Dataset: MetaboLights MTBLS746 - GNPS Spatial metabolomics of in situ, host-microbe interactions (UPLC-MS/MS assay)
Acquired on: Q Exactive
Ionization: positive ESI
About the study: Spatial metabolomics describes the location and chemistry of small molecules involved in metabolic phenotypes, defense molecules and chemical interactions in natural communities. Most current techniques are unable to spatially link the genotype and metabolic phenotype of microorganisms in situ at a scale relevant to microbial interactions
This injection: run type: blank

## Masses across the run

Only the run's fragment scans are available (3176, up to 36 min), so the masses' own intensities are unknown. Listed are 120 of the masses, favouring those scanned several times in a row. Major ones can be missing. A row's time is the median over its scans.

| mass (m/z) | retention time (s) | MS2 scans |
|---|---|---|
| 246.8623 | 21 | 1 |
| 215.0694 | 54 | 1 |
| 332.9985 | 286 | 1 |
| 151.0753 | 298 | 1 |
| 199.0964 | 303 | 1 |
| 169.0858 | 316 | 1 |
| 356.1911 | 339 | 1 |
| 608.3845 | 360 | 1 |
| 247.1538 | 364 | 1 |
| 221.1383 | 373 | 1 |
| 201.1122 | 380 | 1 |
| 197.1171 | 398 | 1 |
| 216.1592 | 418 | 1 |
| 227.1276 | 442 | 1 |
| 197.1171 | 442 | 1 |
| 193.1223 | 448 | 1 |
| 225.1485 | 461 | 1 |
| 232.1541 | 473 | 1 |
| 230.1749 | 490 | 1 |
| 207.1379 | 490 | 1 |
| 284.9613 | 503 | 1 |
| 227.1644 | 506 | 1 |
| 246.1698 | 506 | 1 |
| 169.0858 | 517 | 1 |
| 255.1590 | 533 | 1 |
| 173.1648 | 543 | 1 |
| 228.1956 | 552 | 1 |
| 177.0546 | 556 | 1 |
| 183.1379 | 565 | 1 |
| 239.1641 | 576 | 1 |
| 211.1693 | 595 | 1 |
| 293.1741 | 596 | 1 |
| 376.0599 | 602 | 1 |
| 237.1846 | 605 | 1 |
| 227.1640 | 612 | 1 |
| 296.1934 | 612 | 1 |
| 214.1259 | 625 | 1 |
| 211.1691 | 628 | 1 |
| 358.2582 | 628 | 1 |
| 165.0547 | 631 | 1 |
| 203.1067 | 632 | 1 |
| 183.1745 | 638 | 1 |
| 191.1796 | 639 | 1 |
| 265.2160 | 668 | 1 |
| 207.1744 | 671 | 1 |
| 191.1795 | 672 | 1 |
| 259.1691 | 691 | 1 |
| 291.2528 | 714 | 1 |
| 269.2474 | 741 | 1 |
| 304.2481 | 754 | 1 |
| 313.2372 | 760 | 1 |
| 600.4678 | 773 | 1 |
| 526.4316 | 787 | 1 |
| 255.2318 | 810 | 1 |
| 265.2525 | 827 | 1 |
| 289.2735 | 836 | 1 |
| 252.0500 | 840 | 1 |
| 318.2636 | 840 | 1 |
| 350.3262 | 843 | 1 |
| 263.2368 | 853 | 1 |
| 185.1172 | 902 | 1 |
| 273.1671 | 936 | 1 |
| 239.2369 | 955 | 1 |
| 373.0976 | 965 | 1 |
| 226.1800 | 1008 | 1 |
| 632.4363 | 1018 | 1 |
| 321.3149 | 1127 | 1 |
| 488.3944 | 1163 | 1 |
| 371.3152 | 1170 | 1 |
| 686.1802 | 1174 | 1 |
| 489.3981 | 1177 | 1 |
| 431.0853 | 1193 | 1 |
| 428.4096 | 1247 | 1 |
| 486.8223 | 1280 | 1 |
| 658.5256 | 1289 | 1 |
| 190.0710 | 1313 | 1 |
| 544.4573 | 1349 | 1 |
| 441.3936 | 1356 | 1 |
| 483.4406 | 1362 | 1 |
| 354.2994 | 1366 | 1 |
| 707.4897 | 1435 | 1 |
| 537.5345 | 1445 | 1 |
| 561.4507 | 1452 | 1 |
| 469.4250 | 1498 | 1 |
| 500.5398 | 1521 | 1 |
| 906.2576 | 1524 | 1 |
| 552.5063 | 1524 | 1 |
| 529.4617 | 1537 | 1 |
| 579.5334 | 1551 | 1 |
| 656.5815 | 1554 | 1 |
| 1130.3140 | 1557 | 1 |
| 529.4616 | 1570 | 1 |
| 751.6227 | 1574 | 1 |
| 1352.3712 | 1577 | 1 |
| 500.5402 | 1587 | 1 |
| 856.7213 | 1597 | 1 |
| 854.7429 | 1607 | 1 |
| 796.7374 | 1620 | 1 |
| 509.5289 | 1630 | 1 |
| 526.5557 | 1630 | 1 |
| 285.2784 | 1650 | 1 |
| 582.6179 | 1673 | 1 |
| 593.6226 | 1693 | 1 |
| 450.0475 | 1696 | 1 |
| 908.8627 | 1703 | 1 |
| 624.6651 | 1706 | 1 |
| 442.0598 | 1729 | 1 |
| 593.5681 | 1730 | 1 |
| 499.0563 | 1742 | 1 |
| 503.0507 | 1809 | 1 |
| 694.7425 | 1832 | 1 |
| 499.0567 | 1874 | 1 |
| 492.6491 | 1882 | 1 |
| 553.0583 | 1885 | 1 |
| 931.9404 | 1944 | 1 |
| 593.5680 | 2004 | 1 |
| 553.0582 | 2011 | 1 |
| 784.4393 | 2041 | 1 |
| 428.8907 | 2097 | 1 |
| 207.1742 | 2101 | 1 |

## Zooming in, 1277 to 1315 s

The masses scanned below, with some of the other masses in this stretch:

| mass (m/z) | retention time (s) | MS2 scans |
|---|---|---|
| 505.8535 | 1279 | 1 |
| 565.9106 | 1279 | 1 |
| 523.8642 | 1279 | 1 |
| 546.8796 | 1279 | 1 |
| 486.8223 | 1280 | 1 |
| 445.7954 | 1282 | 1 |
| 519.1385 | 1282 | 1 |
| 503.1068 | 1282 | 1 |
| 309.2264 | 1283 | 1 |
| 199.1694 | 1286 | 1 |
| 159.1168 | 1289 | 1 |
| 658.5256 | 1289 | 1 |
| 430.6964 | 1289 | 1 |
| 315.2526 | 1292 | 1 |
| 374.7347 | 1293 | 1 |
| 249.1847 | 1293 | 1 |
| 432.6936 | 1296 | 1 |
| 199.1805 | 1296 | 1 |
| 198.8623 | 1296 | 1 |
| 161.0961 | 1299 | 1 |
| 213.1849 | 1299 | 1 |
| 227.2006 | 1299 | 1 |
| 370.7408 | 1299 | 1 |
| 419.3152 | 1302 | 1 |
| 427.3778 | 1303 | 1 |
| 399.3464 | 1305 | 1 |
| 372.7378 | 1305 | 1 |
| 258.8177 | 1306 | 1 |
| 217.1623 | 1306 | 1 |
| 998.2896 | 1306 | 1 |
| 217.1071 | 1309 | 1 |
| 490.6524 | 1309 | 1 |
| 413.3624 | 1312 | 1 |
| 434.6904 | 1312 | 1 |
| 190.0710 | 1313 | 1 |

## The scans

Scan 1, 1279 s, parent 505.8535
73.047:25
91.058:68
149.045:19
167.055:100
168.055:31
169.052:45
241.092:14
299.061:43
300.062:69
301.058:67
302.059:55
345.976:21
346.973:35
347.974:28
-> By mass alone: 149.045 C5H9O5+.

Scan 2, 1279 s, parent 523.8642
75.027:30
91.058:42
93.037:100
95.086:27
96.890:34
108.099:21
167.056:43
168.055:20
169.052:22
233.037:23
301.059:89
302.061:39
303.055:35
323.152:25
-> By mass alone: 95.086 C7H11+.

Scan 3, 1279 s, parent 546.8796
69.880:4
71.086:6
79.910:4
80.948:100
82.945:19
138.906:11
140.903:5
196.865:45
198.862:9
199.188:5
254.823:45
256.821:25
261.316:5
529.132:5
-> Likely inorganic or metal-containing ion.

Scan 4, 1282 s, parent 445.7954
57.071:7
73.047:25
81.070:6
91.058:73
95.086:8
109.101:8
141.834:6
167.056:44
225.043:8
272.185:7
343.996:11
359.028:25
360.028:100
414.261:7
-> By mass alone: 109.101 C8H13+, 95.086 C7H11+, 81.070 C6H9+, 57.071 C4H9+.

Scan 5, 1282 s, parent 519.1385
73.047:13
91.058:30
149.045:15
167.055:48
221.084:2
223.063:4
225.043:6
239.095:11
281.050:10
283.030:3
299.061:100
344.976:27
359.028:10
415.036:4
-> Likely siloxane background ion.

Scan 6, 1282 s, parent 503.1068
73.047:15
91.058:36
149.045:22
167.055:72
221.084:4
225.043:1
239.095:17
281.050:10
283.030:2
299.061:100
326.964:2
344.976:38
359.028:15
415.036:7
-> Likely siloxane background ion.

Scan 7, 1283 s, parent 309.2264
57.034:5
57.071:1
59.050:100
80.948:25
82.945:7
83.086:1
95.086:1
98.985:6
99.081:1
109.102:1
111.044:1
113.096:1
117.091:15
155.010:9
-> Likely formula C15H32O6 ([M+H]+, ion C15H33O6+).
Annotated peaks: 117.091: C6H13O2+; 59.050: C3H7O+; 57.034: C3H5O+

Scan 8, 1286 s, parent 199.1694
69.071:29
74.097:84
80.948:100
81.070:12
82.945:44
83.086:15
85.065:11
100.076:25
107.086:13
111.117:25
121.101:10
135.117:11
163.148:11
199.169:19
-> Likely formula C12H22O2 ([M+H]+, ion C12H23O2+). Much of the strong signal is not assigned to this ion.

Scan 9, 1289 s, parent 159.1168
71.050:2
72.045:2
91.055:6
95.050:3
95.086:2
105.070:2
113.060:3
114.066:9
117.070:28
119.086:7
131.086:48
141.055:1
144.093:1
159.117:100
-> Ion formula C12H15+; adduct and structure open.
Annotated peaks: 159.117: C12H15+ precursor; 131.086: C10H11+ (loss of C2H4); 119.086: C9H11+ (loss of C3H4); 117.070: C9H9+ (loss of C3H6); 91.055: C7H7+ (loss of C5H8)

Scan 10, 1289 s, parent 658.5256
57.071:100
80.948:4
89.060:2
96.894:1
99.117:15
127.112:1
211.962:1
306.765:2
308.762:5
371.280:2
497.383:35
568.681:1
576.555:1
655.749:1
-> [M+NH4]+ of C37H68O8; a weak lead is CCCCC(CC)C(=O)OCC(COC(=O)C(CC)CCCC)(COC(=O)C(CC)CCCC)COC(=O)C(CC)CCCC or something close to it.
Possible structures for C37H68O8 [M+NH4]+ (probability): CCCCC(CC)C(=O)OCC(COC(=O)C(CC)CCCC)(COC(=O)C(CC)CCCC)COC(=O)C(CC)CCCC (0.43); CCCC(CCC)C(=O)OCC(COC(=O)C(CCC)CCC)(COC(=O)C(CCC)CCC)COC(=O)C(CCC)CCC (0.13); CC(C)C(C(=O)OCC(COC(=O)C(C(C)C)C(C)C)(COC(=O)C(C(C)C)C(C)C)COC(=O)C(C(C)C)C(C)C)C(C)C (0.05); [3-octanoyloxy-2,2-bis(octanoyloxymethyl)propyl] octanoate, CCCCCCCC(=O)OCC(COC(=O)CCCCCCC)(COC(=O)CCCCCCC)COC(=O)CCCCCCC (0.04); other (0.35)
Annotated peaks: 497.383: C29H53O6+; 99.117: C7H15+; 57.071: C4H9+

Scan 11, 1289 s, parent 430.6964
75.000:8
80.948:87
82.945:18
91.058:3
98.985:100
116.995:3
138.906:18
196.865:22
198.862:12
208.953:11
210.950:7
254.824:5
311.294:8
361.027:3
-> Likely inorganic or metal-containing ion.

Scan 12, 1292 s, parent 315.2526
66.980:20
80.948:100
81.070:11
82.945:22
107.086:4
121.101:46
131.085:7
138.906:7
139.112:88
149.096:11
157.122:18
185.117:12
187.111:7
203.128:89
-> Likely formula C18H34O4 ([M+H]+, ion C18H35O4+).
Possible structures for C18H34O4 [M+H]+ (probability): Dibutyl sebacate, CCCCOC(=O)CCCCCCCCC(=O)OCCCC (0.28); bis(2-methylpropyl) decanedioate, CC(C)COC(=O)CCCCCCCCC(=O)OCC(C)C (0.06); 1-O-butyl 10-O-(2-methylpropyl) decanedioate, CCCCOC(=O)CCCCCCCCC(=O)OCC(C)C (0.03); other (0.63)
Annotated peaks: 203.128: C10H19O4+; 185.117: C10H17O3+; 157.122: C9H17O2+; 149.096: C10H13O+; 139.112: C9H15O+; 131.085: C10H11+; 121.101: C9H13+; 107.086: C8H11+; 81.070: C6H9+

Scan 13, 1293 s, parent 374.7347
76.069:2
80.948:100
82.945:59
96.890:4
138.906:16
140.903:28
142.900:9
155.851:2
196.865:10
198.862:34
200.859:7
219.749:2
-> Likely inorganic or metal-containing ion.

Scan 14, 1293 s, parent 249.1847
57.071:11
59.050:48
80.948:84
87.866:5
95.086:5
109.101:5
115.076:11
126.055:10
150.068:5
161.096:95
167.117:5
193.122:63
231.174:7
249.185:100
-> Likely formula C16H24O2 ([M+H]+, ion C16H25O2+).
Annotated peaks: 249.185: C16H25O2+ precursor; 231.174: C16H23O+ (loss of H2O); 193.122: C12H17O2+ (loss of C4H8); 161.096: C11H13O+ (loss of C5H12O); 115.076: C6H11O2+; 109.101: C8H13+; 95.086: C7H11+; 59.050: C3H7O+; 57.071: C4H9+

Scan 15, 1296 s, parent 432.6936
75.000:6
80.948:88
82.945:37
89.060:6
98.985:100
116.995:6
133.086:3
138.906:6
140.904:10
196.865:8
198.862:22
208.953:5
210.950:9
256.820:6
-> Likely inorganic or metal-containing ion.

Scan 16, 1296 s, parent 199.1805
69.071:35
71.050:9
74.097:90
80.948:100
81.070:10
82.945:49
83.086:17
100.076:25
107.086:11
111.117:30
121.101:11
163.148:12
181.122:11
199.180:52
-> Tentative composition C11H23N2O+. This ion alone may not settle the call.
Annotated peaks: 199.180: C11H23N2O+ precursor; 121.101: C9H13+; 111.117: C8H15+ (loss of C3H8N2O); 107.086: C8H11+; 100.076: C5H10NO+ (loss of C6H13N); 83.086: C6H11+; 81.070: C6H9+; 74.097: C4H12N+; 71.050: C4H7O+; 69.071: C5H9+

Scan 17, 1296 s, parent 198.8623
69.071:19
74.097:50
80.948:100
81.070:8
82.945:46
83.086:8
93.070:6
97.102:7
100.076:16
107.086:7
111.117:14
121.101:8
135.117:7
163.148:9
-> Not annotated.

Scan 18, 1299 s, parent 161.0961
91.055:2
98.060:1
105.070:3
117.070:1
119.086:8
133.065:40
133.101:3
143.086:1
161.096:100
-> Ion formula C11H13O+; adduct and structure open.
Annotated peaks: 161.096: C11H13O+ precursor; 133.101: C10H13+ (loss of CO); 133.065: C9H9O+ (loss of C2H4); 119.086: C9H11+ (loss of C2H2O); 105.070: C8H9+ (loss of C3H4O); 91.055: C7H7+ (loss of C4H6O)

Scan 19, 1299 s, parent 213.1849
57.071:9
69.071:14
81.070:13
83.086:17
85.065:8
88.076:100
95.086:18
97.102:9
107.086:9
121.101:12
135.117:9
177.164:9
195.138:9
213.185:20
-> Ion formula C13H25O2+; adduct and structure open.

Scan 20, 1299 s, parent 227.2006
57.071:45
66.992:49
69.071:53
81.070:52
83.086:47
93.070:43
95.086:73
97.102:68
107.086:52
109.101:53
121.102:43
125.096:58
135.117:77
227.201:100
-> Ion formula C14H27O2+; adduct and structure open.
Annotated peaks: 227.201: C14H27O2+ precursor; 125.096: C8H13O+; 121.102: C9H13+; 109.101: C8H13+; 107.086: C8H11+; 97.102: C7H13+; 95.086: C7H11+; 93.070: C7H9+; 83.086: C6H11+; 81.070: C6H9+; 69.071: C5H9+; 57.071: C4H9+

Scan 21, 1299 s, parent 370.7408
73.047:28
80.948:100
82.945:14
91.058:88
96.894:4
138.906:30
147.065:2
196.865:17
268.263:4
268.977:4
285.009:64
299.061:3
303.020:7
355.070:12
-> Likely salt cluster ion: Cl6Na7+.

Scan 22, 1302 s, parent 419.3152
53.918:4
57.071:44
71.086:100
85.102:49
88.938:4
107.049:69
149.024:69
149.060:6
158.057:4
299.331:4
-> Ion formula C26H43O4+; adduct and structure open.
Annotated peaks: 149.060: C9H9O2+; 149.024: C8H5O3+; 107.049: C7H7O+; 85.102: C6H13+; 71.086: C5H11+; 57.071: C4H9+

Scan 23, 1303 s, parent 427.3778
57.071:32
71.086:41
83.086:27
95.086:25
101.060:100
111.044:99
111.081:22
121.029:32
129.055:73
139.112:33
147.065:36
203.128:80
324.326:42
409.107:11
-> Likely formula C26H50O4 ([M+H]+, ion C26H51O4+). Class: Fatty Acyls.
Annotated peaks: 203.128: C10H19O4+; 147.065: C6H11O4+; 139.112: C9H15O+; 129.055: C6H9O3+; 111.081: C7H11O+; 111.044: C6H7O2+; 101.060: C5H9O2+; 95.086: C7H11+; 83.086: C6H11+; 71.086: C5H11+; 57.071: C4H9+

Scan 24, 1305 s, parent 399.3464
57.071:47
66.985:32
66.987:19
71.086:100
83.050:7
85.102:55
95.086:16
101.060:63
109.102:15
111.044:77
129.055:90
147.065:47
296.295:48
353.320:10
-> Likely formula C24H46O4 ([M+H]+, ion C24H47O4+).
Possible structures for C24H46O4 [M+H]+ (probability): bis(7-methyloctyl) hexanedioate, CC(C)CCCCCCOC(=O)CCCCC(=O)OCCCCCCC(C)C (0.16); dinonyl hexanedioate, CCCCCCCCCOC(=O)CCCCC(=O)OCCCCCCCCC (0.03); other (0.81)
Annotated peaks: 147.065: C6H11O4+; 129.055: C6H9O3+; 111.044: C6H7O2+; 109.102: C8H13+; 101.060: C5H9O2+; 95.086: C7H11+; 85.102: C6H13+; 83.050: C5H7O+; 71.086: C5H11+; 57.071: C4H9+

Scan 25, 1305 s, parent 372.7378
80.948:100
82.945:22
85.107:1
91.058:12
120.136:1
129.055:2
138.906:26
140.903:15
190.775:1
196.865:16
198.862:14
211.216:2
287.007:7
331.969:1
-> Likely inorganic or metal-containing ion.

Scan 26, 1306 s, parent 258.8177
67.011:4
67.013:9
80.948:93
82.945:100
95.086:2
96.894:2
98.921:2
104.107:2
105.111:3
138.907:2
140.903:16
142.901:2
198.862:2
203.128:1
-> Likely inorganic or metal-containing ion.

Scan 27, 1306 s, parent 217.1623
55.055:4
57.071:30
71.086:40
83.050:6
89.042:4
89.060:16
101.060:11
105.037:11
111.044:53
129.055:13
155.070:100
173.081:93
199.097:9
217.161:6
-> By mass alone: 71.086 C5H11+, 57.071 C4H9+.

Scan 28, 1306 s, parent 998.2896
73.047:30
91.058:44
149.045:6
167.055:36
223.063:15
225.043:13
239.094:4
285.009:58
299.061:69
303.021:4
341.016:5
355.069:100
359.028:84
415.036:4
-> Likely siloxane background ion.

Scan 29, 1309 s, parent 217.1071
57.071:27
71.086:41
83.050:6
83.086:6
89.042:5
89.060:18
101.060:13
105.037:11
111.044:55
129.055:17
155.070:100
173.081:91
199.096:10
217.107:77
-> Ion formula C10H17O5+; adduct and structure open.
Annotated peaks: 217.107: C10H17O5+ precursor; 199.096: C10H15O4+ (loss of H2O); 173.081: C8H13O4+ (loss of C2H4O); 155.070: C8H11O3+ (loss of C2H6O2); 129.055: C6H9O3+ (loss of C4H8O2); 111.044: C6H7O2+; 101.060: C5H9O2+; 89.060: C4H9O2+; 83.086: C6H11+; 83.050: C5H7O+; 71.086: C5H11+; 57.071: C4H9+

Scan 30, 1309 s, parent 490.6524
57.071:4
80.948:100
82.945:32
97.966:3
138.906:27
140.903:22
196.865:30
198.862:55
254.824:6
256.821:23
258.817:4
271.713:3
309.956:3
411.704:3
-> Likely inorganic or metal-containing ion.

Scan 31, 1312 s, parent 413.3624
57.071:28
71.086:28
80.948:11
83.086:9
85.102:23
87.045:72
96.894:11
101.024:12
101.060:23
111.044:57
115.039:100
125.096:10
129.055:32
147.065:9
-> Likely formula C25H48O4 ([M+H]+, ion C25H49O4+).
Annotated peaks: 147.065: C6H11O4+; 129.055: C6H9O3+; 125.096: C8H13O+; 115.039: C5H7O3+; 111.044: C6H7O2+; 101.060: C5H9O2+; 101.024: C4H5O3+; 87.045: C4H7O2+; 85.102: C6H13+; 83.086: C6H11+; 71.086: C5H11+; 57.071: C4H9+

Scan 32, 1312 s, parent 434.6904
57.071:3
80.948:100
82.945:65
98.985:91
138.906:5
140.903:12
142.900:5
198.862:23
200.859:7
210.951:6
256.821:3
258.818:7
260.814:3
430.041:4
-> Likely inorganic or metal-containing ion.

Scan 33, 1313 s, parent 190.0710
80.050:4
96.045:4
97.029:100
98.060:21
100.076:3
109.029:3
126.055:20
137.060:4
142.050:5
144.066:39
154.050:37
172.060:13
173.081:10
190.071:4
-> Ion formula C7H12NO5+; adduct and structure open.
Possible structures for C7H13NO6 [M+H-H2O]+ (probability): O=CNC1C(O)C(O)OC(CO)C1O (0.08); N-[2,4,5-trihydroxy-6-(hydroxymethyl)oxan-3-yl]formamide, O=CNC1C(O)OC(CO)C(O)C1O (0.04); other (0.88)
Annotated peaks: 190.071: C7H12NO5+ precursor; 172.060: C7H10NO4+ (loss of H2O); 154.050: C7H8NO3+ (loss of 2 H2O); 144.066: C6H10NO3+ (loss of CH2O2); 142.050: C6H8NO3+ (loss of CH4O2); 126.055: C6H8NO2+ (loss of CH2O2 + H2O); 98.060: C5H8NO+ (loss of C2H4O4); 97.029: C5H5O2+ (loss of C2H7NO3); 96.045: C5H6NO+ (loss of C2H6O4)

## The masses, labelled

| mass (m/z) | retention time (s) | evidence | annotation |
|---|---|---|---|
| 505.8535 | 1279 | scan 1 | unknown |
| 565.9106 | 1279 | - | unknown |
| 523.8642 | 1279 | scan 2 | unknown |
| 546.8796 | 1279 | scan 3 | probably an inorganic or metal-containing ion |
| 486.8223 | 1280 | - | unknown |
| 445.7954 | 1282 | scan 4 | unknown |
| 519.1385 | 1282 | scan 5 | probably a siloxane background ion |
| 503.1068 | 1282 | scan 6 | probably a siloxane background ion |
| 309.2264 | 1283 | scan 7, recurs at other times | probably C15H32O6 [M+H]+ (perhaps background, or a peak's tail) |
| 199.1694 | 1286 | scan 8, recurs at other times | probably C12H22O2 [M+H]+ (the spectrum may be mixed) (perhaps background, or a peak's tail) |
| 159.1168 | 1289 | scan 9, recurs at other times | C12H15+ (perhaps background, or a peak's tail) |
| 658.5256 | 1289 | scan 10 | tentatively CCCCC(CC)C(=O)OCC(COC(=O)C(CC)CCCC)(COC(=O)C(CC)CCCC)COC(=O)C(CC)CCCC or an isomer, C37H68O8 [M+NH4]+, usually a lab contaminant |
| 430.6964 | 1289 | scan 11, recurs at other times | probably an inorganic or metal-containing ion (perhaps background, or a peak's tail) |
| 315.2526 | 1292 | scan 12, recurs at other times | probably C18H34O4 [M+H]+ (perhaps background, or a peak's tail) |
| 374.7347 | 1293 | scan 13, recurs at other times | probably an inorganic or metal-containing ion (perhaps background, or a peak's tail) |
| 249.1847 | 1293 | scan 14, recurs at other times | probably C16H24O2 [M+H]+ (perhaps background, or a peak's tail) |
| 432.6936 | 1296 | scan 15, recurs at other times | probably an inorganic or metal-containing ion (perhaps background, or a peak's tail) |
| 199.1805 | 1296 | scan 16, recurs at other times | tentatively C11H23N2O+ (perhaps background, or a peak's tail) |
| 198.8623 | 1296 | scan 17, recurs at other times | unknown (perhaps background, or a peak's tail) |
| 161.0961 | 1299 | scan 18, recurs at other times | C11H13O+ (perhaps background, or a peak's tail) |
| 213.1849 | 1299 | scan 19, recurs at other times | probably C13H25O2+ (perhaps background, or a peak's tail) |
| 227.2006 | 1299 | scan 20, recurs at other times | C14H27O2+ (perhaps background, or a peak's tail) |
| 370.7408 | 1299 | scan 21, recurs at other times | probably a salt cluster ion (perhaps background, or a peak's tail) |
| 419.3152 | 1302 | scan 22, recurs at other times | C26H43O4+ (perhaps background, or a peak's tail) |
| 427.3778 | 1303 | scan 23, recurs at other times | probably C26H50O4 [M+H]+ (perhaps background, or a peak's tail) |
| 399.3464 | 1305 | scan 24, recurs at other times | probably C24H46O4 [M+H]+ (perhaps background, or a peak's tail) |
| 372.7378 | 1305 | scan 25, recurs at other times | probably an inorganic or metal-containing ion (perhaps background, or a peak's tail) |
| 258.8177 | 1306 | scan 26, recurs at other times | probably an inorganic or metal-containing ion (perhaps background, or a peak's tail) |
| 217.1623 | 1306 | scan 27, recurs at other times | unknown (perhaps background, or a peak's tail) |
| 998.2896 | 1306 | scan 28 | probably a siloxane background ion |
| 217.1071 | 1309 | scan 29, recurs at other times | C10H17O5+ (perhaps background, or a peak's tail) |
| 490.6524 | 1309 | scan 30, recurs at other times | probably an inorganic or metal-containing ion (perhaps background, or a peak's tail) |
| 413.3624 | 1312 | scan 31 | probably C25H48O4 [M+H]+ |
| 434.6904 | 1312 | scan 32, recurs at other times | probably an inorganic or metal-containing ion (perhaps background, or a peak's tail) |
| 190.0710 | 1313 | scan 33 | C7H12NO5+ |